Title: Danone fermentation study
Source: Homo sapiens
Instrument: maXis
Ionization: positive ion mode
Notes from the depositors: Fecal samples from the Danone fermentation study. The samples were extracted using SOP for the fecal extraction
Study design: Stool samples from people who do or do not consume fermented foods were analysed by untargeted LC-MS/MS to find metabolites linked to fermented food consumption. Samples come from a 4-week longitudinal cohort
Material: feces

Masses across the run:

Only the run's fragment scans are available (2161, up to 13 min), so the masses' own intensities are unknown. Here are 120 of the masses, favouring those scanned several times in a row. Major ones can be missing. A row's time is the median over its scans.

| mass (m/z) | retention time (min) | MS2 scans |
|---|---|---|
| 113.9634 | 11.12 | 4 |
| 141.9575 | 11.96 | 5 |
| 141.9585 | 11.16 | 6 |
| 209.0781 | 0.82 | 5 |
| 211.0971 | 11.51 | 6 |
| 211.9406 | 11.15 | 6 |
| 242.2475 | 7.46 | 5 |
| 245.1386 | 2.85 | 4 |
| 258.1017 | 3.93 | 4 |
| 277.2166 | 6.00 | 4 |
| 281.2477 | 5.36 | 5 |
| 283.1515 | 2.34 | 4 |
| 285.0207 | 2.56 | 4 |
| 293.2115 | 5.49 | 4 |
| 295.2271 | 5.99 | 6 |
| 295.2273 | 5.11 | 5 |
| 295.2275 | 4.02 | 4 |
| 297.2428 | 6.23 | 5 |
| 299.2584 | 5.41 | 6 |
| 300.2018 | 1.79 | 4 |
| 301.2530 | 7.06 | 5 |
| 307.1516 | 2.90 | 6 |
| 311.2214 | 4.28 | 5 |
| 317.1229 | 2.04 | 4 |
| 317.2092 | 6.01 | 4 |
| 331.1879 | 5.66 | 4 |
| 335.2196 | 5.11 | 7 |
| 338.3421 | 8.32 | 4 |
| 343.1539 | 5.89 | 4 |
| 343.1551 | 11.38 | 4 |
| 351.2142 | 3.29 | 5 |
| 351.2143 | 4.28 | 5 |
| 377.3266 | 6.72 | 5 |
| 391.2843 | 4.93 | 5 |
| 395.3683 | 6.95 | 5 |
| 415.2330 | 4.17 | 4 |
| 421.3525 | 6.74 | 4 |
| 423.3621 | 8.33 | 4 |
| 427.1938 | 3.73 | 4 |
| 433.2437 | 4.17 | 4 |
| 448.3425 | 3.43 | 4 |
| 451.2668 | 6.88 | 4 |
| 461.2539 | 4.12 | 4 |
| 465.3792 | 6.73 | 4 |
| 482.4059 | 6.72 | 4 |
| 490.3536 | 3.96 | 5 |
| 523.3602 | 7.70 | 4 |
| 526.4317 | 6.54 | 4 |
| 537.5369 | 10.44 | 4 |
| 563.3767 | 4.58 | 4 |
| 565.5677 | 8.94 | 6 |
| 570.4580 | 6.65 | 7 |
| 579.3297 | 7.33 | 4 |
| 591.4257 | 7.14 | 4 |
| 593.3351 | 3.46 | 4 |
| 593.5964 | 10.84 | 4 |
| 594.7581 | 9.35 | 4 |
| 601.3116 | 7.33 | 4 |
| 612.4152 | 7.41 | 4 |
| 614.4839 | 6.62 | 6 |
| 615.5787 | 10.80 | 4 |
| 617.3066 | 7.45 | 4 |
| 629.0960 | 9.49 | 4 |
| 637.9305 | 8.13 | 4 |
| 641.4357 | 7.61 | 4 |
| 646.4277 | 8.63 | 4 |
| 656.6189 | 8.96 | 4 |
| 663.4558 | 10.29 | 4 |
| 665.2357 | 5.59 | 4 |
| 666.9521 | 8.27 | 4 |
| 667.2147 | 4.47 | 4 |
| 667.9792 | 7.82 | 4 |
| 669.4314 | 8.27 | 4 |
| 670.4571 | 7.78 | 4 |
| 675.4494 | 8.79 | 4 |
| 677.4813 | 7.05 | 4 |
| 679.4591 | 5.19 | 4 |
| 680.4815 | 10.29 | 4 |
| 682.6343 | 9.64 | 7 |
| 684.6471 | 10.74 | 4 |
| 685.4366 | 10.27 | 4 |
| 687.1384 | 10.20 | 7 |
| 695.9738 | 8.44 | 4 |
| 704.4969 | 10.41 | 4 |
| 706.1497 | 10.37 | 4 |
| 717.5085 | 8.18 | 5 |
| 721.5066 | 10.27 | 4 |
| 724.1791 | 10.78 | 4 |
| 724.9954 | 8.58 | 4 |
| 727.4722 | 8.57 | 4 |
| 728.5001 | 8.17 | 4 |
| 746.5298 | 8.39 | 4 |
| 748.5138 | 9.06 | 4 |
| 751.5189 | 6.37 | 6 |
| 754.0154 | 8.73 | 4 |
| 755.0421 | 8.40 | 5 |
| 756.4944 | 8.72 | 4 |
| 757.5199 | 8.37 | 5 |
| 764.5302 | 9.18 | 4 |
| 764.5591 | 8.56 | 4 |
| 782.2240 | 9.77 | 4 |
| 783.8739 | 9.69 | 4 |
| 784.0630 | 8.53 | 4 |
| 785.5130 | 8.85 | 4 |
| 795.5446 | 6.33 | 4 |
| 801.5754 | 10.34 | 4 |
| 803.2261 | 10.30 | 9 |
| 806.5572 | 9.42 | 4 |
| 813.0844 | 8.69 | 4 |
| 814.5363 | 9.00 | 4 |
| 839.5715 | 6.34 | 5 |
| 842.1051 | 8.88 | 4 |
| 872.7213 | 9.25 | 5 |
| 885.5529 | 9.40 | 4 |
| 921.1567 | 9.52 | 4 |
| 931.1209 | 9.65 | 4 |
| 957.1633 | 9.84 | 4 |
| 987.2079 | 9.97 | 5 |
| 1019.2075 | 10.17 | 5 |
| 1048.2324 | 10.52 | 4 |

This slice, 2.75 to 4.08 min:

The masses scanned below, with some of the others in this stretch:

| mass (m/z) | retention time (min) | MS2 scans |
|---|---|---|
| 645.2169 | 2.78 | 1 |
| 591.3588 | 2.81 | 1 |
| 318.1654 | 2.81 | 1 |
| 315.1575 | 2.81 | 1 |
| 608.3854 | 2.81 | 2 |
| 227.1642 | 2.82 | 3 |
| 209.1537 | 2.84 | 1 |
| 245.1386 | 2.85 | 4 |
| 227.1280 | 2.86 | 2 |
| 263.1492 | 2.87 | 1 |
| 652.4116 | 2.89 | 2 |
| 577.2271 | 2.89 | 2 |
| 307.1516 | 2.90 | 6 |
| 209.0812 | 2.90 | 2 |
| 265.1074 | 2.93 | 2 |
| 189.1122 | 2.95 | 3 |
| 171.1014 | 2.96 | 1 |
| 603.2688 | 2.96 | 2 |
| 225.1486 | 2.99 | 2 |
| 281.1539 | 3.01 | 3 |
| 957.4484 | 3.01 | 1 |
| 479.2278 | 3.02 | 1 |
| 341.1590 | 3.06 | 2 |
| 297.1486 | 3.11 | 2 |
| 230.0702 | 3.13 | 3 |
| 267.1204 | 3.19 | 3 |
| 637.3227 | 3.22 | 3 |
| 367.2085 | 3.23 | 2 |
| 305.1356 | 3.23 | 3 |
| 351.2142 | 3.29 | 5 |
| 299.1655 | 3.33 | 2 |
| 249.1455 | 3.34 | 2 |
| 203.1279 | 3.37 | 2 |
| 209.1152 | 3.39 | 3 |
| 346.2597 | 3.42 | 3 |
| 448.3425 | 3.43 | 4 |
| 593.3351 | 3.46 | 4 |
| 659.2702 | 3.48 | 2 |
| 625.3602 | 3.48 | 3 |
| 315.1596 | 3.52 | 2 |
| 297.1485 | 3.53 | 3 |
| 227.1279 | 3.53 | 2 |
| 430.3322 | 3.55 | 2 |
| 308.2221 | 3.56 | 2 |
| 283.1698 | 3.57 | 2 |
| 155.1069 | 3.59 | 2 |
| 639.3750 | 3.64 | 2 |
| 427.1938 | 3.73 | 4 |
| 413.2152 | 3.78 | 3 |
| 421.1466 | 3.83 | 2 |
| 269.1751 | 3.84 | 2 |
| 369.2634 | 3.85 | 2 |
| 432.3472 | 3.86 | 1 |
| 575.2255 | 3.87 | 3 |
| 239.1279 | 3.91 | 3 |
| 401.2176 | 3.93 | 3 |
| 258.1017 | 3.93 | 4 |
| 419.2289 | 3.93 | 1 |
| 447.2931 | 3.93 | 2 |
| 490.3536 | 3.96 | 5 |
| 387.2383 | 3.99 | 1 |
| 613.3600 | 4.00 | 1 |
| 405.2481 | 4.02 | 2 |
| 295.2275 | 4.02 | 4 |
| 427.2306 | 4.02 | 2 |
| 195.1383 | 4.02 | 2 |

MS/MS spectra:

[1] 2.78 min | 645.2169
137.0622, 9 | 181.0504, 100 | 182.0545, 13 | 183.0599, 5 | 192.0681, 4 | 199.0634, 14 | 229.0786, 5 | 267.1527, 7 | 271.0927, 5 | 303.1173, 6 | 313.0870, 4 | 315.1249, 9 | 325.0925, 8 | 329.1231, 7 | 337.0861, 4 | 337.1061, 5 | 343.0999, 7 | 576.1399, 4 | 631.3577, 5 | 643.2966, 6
C32H37O14+; most likely C32H36O14 as [M+H]+. No structure assigned. This scan alone may not settle the call. Estimated probability 0.70.
Peak assignments:
- 337.1061 = C20H17O5+
- 337.0861 = C23H13O3+
- 329.1231 = C15H21O8+
- 325.0925 = C15H17O8+
- 313.0870 = C21H13O3+
- 303.1173 = C24H15+
- 181.0504 = C9H9O4+

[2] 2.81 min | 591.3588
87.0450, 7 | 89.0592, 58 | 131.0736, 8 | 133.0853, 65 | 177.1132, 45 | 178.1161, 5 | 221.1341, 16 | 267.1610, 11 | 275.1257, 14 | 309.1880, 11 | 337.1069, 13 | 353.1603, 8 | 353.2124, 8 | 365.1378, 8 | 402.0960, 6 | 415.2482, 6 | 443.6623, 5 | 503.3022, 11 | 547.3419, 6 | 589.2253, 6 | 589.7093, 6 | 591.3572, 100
The ion is C26H55O14+. This scan alone may not settle the call.

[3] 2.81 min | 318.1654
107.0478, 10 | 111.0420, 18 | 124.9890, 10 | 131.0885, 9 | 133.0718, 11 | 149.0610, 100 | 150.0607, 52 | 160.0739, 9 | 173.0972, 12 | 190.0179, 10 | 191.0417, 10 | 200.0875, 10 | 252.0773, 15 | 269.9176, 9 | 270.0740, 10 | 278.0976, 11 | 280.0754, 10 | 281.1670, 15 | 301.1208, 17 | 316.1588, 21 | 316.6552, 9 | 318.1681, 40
Tentative composition C13H24N3O6+. This spectrum alone may not be enough to confirm it.

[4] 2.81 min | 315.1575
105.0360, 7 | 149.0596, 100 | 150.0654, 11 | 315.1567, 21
C19H23O4+; most likely C19H22O4 as [M+H]+. No structure assigned. Estimated probability 0.89. Likely class: Benzene and substituted derivatives. This scan alone may not settle the call.
Peak assignments:
- 315.1567 = C19H23O4+ precursor
- 149.0596 = C9H9O2+

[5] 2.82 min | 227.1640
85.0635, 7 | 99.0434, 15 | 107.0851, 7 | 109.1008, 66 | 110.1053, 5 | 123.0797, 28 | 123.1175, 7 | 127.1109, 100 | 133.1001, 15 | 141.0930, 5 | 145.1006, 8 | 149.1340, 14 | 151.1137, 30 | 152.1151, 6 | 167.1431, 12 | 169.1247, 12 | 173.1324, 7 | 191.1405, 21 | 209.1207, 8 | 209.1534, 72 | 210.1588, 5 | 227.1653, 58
C13H23O3+; most likely C13H22O3 as [M+H]+. No structure assigned. This scan alone may not settle the call. Estimated probability 0.90.
Peak assignments:
- 227.1653 = C13H23O3+ precursor
- 209.1534 = C13H21O2+ (H2O lost)
- 173.1324 = C13H17+ (3 H2O lost)
- 167.1431 = C11H19O+ (C2H4O2 lost)
- 145.1006 = C11H13+
- 127.1109 = C8H15O+
- 123.1175 = C9H15+
- 123.0797 = C8H11O+
- 109.1008 = C8H13+
- 107.0851 = C8H11+
- 99.0434 = C5H7O2+

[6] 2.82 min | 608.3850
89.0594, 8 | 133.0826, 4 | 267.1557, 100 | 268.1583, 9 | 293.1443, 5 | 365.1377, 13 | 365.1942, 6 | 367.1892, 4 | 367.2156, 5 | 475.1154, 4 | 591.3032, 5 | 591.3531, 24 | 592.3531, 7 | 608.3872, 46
The ion is C26H58NO14+. This scan alone may not settle the call. Some main peaks are unassigned, so the spectrum may be mixed.

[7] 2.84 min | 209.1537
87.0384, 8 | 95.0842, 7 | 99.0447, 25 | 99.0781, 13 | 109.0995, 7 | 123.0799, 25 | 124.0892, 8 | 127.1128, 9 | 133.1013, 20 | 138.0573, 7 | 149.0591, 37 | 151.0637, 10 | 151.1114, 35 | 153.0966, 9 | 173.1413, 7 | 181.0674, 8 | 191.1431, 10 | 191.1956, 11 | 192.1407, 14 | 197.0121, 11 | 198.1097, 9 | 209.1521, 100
C13H21O2+; most likely C13H20O2 as [M+H]+. No structure assigned.

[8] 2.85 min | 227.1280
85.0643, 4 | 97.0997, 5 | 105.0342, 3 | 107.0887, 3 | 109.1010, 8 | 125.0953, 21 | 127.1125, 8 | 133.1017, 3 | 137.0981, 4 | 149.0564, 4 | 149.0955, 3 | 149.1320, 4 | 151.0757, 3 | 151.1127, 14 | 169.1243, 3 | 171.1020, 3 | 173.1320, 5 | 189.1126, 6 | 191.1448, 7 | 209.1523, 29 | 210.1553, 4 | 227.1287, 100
The ion is C12H19O4+. This scan alone may not settle the call. Estimated probability 0.98.
Peak assignments:
- 227.1287 = C12H19O4+ precursor
- 189.1126 = C9H17O4+ (C3H2 lost)
- 171.1020 = C9H15O3+ (C3H4O lost)
- 151.1127 = C10H15O+ (C2H4O3 lost)
- 151.0757 = C9H11O2+ (C3H8O2 lost)
- 149.1320 = C11H17+ (CH2O4 lost)
- 149.0955 = C10H13O+ (C2H6O3 lost)
- 133.1017 = C10H13+ (C2H6O4 lost)
- 127.1125 = C8H15O+
- 125.0953 = C8H13O+
- 109.1010 = C8H13+
- 105.0342 = C7H5O+
- 85.0643 = C5H9O+

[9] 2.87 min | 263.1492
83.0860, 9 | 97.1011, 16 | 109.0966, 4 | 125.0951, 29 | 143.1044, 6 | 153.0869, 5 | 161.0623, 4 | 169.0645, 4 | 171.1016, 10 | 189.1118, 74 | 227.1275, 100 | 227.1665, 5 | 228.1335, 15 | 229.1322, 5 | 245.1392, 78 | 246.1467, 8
Probably MG 9:1;O2, C12H22O6, as [M+H]+. Estimated probability 0.74.
Peak assignments:
- 245.1392 = C12H21O5+ (H2O lost)
- 227.1275 = C12H19O4+ (2 H2O lost)
- 189.1118 = C9H17O4+ (C3H6O2 lost)
- 171.1016 = C9H15O3+ (C3H8O3 lost)
- 125.0951 = C8H13O+
- 97.1011 = C7H13+
- 83.0860 = C6H11+

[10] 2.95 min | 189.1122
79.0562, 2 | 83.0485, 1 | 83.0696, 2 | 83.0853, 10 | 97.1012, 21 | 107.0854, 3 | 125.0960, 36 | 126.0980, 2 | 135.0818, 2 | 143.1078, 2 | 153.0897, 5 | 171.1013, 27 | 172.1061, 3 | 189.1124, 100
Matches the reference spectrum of Azelaic acid. Formula C9H16O4, ion [M+H]+, structure O=C(O)CCCCCCCC(=O)O. Compound class: Fatty Acyls.
Peak assignments:
- 189.1124 = C9H17O4+ precursor
- 171.1013 = C9H15O3+ (H2O lost)
- 125.0960 = C8H13O+ (CH2O2 + H2O lost)
- 107.0854 = C8H11+
- 97.1012 = C7H13+ (C2H4O4 lost)
- 83.0853 = C6H11+

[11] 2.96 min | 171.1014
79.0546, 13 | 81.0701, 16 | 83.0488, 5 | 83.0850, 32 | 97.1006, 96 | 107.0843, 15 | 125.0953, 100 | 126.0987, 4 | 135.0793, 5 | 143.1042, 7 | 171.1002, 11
Appears at about the same time as scan 10, and the two masses fit one molecule, C9H16O4, as [M+H]+ there and [M+H-H2O]+ here. The ion is then C9H15O3+.
Peak assignments:
- 171.1002 = C9H15O3+ precursor
- 125.0953 = C8H13O+ (CH2O2 lost)
- 97.1006 = C7H13+ (C2H2O3 lost)
- 83.0850 = C6H11+ (C3H4O3 lost)
- 83.0488 = C5H7O+ (C4H8O2 lost)
- 81.0701 = C6H9+ (C3H6O3 lost)
- 79.0546 = C6H7+ (C3H8O3 lost)

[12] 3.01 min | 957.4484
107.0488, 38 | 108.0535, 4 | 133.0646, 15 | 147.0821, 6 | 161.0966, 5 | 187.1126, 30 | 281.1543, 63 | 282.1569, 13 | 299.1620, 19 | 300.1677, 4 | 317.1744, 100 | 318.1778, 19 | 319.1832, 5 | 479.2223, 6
The ion is C50H69O18+. Estimated probability 0.94.
Peak assignments:
- 479.2223 = C32H31O4+
- 317.1744 = C19H25O4+
- 281.1543 = C19H21O2+
- 187.1126 = C13H15O+
- 161.0966 = C11H13O+
- 133.0646 = C9H9O+
- 107.0488 = C7H7O+

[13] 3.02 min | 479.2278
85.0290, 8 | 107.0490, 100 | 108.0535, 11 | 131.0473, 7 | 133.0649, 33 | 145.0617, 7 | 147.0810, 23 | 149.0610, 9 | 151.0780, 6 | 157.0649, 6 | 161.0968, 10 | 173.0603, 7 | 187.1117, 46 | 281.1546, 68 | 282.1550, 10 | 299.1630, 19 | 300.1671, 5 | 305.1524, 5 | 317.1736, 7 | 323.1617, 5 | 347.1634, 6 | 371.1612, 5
Tentatively OCC1OC(OC(CCc2ccc(O)cc2)CC(O)CCc2ccc(O)cc2)C(O)C(O)C1O or a related isomer (C25H34O9, [M+H]+). Estimated probability 0.52. Likely class: Diarylheptanoids.
Ranked candidates for C25H34O9 [M+H]+:
- OCC1OC(OC(CCc2ccc(O)cc2)CC(O)CCc2ccc(O)cc2)C(O)C(O)C1O: 32%
- OCC1OC(OC(CCc2ccc(O)cc2)C(O)CCCc2ccc(O)cc2)C(O)C(O)C1O: 4%
- not listed: 64%
Peak assignments:
- 347.1634 = C23H23O3+
- 317.1736 = C19H25O4+
- 299.1630 = C19H23O3+
- 281.1546 = C19H21O2+
- 187.1117 = C13H15O+
- 173.0603 = C11H9O2+
- 161.0968 = C11H13O+
- 157.0649 = C11H9O+
- 147.0810 = C10H11O+
- 133.0649 = C9H9O+
- 107.0490 = C7H7O+
- 85.0290 = C4H5O2+

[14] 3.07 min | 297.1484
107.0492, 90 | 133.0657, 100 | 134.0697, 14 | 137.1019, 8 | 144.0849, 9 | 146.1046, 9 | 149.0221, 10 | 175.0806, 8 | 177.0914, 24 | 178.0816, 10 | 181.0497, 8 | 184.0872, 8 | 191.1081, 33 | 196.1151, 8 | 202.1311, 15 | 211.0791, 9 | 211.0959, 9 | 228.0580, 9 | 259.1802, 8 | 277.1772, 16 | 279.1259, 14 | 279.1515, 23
The ion is C19H21O3+. Estimated probability 0.93.
Peak assignments:
- 177.0914 = C11H13O2+
- 133.0657 = C9H9O+
- 107.0492 = C7H7O+

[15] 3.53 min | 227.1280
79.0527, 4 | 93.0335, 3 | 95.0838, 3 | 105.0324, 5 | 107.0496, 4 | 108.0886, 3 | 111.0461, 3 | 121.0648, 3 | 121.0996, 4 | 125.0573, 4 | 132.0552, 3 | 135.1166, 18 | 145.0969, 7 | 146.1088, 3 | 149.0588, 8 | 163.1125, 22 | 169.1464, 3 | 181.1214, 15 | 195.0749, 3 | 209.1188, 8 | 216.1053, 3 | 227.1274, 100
The ion is C12H19O4+. Estimated probability 0.99.
Peak assignments:
- 227.1274 = C12H19O4+ precursor
- 181.1214 = C11H17O2+ (CH2O2 lost)
- 163.1125 = C11H15O+ (CH2O2 + H2O lost)
- 149.0588 = C9H9O2+
- 146.1088 = C11H14+•
- 135.1166 = C10H15+ (C2H4O4 lost)
- 121.0648 = C8H9O+
- 107.0496 = C7H7O+
- 93.0335 = C6H5O+

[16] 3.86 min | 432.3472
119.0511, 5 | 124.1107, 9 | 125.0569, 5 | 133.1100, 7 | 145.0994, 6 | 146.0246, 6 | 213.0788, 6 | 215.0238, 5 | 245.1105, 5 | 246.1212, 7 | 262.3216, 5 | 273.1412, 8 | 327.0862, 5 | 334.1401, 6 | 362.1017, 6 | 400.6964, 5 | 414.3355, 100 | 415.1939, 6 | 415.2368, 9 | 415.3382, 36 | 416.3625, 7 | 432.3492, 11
The ion is C27H46NO3+. Estimated probability 0.97.
Peak assignments:
- 432.3492 = C27H46NO3+ precursor
- 414.3355 = C27H44NO2+ (H2O lost)

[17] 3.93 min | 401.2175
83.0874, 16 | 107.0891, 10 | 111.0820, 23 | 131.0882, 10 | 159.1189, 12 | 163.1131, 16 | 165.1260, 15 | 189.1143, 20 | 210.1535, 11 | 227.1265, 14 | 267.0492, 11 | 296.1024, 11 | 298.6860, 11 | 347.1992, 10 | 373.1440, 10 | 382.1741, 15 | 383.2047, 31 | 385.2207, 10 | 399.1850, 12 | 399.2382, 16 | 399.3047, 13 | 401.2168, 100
Tentative composition C20H33O8+.

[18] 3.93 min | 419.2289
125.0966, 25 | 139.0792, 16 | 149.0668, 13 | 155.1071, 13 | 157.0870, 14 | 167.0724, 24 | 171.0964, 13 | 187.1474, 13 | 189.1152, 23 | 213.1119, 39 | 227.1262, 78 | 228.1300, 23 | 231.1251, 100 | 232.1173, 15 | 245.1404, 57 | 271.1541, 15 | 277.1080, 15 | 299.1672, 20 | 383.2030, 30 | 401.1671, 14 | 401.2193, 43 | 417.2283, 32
Tentative composition C20H35O9+. This scan alone may not settle the call.

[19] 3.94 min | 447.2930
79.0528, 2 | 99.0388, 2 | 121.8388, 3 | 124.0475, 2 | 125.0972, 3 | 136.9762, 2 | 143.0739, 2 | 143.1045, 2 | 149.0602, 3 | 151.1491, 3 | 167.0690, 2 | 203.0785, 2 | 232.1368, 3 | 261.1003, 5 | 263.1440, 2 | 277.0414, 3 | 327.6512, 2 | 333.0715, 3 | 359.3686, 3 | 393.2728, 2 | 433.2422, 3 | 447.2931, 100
Tentative composition C21H44NaO8+. This ion alone may not settle the call.

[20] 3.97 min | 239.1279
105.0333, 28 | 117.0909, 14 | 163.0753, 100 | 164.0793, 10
C13H19O4+; most likely C13H18O4 as [M+H]+. No structure assigned. Estimated probability 1.00. Likely class: Benzene and substituted derivatives.
Peak assignments:
- 163.0753 = C10H11O2+ (C3H8O2 lost)
- 117.0909 = C6H13O2+
- 105.0333 = C7H5O+

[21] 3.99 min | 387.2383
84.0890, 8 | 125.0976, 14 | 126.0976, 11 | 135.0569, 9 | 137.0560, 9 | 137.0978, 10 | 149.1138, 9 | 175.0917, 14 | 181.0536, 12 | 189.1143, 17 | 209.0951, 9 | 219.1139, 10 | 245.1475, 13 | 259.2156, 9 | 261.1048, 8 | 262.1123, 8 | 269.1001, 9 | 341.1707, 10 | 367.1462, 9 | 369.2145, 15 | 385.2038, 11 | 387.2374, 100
Tentative composition C20H35O7+. This scan alone may not settle the call.

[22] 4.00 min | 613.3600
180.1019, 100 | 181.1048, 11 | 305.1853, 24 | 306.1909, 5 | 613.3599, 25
Tentative composition C33H49N4O7+. Estimated probability 0.70. Likely class: Tetrapyrroles and derivatives.
Peak assignments:
- 613.3599 = C33H49N4O7+ precursor
- 305.1853 = C17H25N2O3+
- 180.1019 = C10H14NO2+

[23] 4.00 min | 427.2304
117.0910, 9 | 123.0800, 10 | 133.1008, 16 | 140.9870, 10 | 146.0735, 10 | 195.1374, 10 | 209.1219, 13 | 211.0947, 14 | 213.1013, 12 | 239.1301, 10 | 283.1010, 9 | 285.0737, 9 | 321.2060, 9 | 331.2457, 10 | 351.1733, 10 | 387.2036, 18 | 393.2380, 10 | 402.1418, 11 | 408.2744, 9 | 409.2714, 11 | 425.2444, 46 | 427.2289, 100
The ion is C20H36NaO8+. This ion alone may not settle the call.

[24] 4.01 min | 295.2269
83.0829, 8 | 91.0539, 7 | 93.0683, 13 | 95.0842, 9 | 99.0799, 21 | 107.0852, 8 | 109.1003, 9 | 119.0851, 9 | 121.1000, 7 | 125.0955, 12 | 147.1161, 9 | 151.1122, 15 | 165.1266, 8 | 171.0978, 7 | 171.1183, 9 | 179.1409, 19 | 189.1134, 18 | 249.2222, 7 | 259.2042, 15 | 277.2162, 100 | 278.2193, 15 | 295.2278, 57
The ion is C18H31O3+. Estimated probability 1.00.
Peak assignments:
- 295.2278 = C18H31O3+ precursor
- 277.2162 = C18H29O2+ (H2O lost)
- 249.2222 = C17H29O+ (CH2O2 lost)
- 165.1266 = C11H17O+
- 151.1122 = C10H15O+
- 147.1161 = C11H15+
- 125.0955 = C8H13O+
- 119.0851 = C9H11+
- 109.1003 = C8H13+
- 107.0852 = C8H11+
- 99.0799 = C6H11O+
- 91.0539 = C7H7+

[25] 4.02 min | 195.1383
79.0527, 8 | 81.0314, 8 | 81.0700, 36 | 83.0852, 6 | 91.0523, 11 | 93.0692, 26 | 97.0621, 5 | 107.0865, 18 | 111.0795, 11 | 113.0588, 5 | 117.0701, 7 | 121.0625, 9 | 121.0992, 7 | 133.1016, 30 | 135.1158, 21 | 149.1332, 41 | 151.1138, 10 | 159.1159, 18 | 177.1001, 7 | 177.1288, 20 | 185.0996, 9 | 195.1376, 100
The ion is C12H19O2+. This scan alone may not settle the call. Estimated probability 0.98.
Ranked candidates:
- Dihydrojasmonic Acid, CCCCCC1C(=O)CCC1CC(=O)O as [M+H-H2O]+: 10%
- Cnidilide, CCCCC1OC(=O)C2C=CCCC12 as [M+H]+: 6%
- CC12CCCC13CCCCC3C(=O)O2 as [M+H]+: 3%
- 8-oxatricyclo[5.3.3.01,7]tridecan-9-one, O=C1CC23CCCCCC2(CCC3)O1 as [M+H]+: 3%
- not listed: 78%
Peak assignments:
- 195.1376 = C12H19O2+ precursor
- 159.1159 = C12H15+ (2 H2O lost)
- 149.1332 = C11H17+ (CH2O2 lost)
- 133.1016 = C10H13+ (C2H6O2 lost)
- 117.0701 = C9H9+
- 113.0588 = C6H9O2+ (C6H10 lost)
- 111.0795 = C7H11O+ (C5H8O lost)
- 107.0865 = C8H11+ (C4H8O2 lost)
- 93.0692 = C7H9+
- 83.0852 = C6H11+
- 81.0700 = C6H9+

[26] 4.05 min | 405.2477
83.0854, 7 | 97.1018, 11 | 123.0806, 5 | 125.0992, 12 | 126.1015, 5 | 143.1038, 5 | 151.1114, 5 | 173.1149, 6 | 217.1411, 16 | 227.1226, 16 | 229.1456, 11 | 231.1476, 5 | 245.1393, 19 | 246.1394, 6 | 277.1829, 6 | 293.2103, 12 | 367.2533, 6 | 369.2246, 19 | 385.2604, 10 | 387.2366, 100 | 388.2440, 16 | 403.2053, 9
Tentative composition C20H37O8+. This scan alone may not settle the call. Estimated probability 0.77.
Peak assignments:
- 387.2366 = C20H35O7+ (H2O lost)
- 293.2103 = C18H29O3+
- 245.1393 = C12H21O5+
- 151.1114 = C10H15O+
- 123.0806 = C8H11O+
- 97.1018 = C7H13+
- 83.0854 = C6H11+

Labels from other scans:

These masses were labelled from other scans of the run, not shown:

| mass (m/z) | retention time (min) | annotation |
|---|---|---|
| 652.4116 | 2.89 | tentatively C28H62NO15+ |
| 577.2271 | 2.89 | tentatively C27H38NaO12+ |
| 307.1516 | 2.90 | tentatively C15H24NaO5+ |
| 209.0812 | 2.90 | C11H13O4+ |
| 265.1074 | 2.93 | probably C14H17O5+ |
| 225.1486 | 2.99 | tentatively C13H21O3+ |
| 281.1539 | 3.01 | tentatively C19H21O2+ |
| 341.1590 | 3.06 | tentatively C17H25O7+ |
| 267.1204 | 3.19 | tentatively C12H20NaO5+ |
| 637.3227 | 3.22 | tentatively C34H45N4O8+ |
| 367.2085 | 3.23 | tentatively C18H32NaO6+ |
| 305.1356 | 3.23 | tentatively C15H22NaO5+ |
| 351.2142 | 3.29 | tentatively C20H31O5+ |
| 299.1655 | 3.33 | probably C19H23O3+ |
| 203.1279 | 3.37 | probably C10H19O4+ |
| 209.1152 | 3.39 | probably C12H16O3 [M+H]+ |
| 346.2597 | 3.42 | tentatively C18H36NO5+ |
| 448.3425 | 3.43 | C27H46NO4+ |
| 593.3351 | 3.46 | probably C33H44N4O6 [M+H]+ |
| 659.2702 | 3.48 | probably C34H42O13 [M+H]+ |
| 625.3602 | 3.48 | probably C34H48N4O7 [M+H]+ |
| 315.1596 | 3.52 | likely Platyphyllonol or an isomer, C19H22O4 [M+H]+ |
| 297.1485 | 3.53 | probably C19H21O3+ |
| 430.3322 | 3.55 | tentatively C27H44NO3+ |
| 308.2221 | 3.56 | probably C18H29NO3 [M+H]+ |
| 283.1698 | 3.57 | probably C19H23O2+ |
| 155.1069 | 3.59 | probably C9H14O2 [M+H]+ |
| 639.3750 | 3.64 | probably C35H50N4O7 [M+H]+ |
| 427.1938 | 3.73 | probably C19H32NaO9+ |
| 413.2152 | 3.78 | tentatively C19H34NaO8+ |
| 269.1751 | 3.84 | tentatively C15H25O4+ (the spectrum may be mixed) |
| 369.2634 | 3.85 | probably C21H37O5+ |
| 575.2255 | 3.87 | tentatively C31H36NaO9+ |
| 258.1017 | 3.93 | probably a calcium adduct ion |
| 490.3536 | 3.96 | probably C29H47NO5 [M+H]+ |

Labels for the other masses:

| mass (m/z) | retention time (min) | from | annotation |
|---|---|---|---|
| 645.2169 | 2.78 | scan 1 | probably C32H36O14 [M+H]+ |
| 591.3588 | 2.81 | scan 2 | probably C26H55O14+, in a PEG-type series, so probably a contaminant |
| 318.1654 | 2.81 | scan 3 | tentatively C13H24N3O6+ |
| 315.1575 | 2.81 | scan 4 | probably C19H22O4 [M+H]+ |
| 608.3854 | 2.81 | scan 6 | probably C26H58NO14+ (the spectrum may be mixed) |
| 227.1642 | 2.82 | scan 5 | probably C13H22O3 [M+H]+ |
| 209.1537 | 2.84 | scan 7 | probably C13H20O2 [M+H]+ |
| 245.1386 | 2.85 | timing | probably [M+H-H2O]+ of the molecule that gives 263.1492 (likely MG 9:1;O2) |
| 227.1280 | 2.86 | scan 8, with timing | probably [M+H-2H2O]+ of the molecule that gives 263.1492 (likely MG 9:1;O2) |
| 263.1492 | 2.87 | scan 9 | likely MG 9:1;O2, C12H22O6 [M+H]+ |
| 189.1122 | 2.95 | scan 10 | putatively Azelaic acid, C9H16O4 [M+H]+ |
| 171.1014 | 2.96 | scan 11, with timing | probably [M+H-H2O]+ of the molecule that gives 189.1122 (putatively Azelaic acid) |
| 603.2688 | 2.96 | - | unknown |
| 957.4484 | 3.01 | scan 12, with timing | probably [2M+H]+ of the molecule that gives 479.2278 (C25H34O9) |
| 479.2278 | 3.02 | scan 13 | tentatively OCC1OC(OC(CCc2ccc(O)cc2)CC(O)CCc2ccc(O)cc2)C(O)C(O)C1O or an isomer, C25H34O9 [M+H]+ |
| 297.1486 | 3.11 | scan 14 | C19H21O3+ |
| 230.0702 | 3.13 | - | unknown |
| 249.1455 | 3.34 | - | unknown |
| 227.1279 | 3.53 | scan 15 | C12H19O4+ |
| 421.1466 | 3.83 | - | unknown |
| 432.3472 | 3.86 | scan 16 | C27H46NO3+ |
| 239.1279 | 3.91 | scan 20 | probably C13H18O4 [M+H]+ |
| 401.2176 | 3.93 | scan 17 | tentatively C20H33O8+ |
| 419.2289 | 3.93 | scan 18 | tentatively C20H35O9+ |
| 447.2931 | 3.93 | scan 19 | tentatively C21H44NaO8+ |
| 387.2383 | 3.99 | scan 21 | tentatively C20H35O7+ |
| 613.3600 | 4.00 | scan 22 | tentatively C33H49N4O7+ |
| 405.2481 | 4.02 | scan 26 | tentatively C20H37O8+ |
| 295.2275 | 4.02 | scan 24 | C18H31O3+ |
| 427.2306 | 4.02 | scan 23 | probably C20H36NaO8+ |
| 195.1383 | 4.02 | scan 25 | probably C12H19O2+ |

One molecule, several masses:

- At 2.87 min, 3 masses probably come from one molecule, likely MG 9:1;O2 (C12H22O6): 263.1492 [M+H]+, 245.1386 [M+H-H2O]+ and 227.1280 [M+H-2H2O]+.
- At 2.95 min, 2 masses probably come from one molecule, putatively Azelaic acid (C9H16O4): 189.1122 [M+H]+ and 171.1014 [M+H-H2O]+.
- At 3.02 min, 2 masses probably come from one molecule, tentatively OCC1OC(OC(CCc2ccc(O)cc2)CC(O)CCc2ccc(O)cc2)C(O)C(O)C1O or an isomer (C25H34O9): 479.2278 [M+H]+ and 957.4484 [2M+H]+.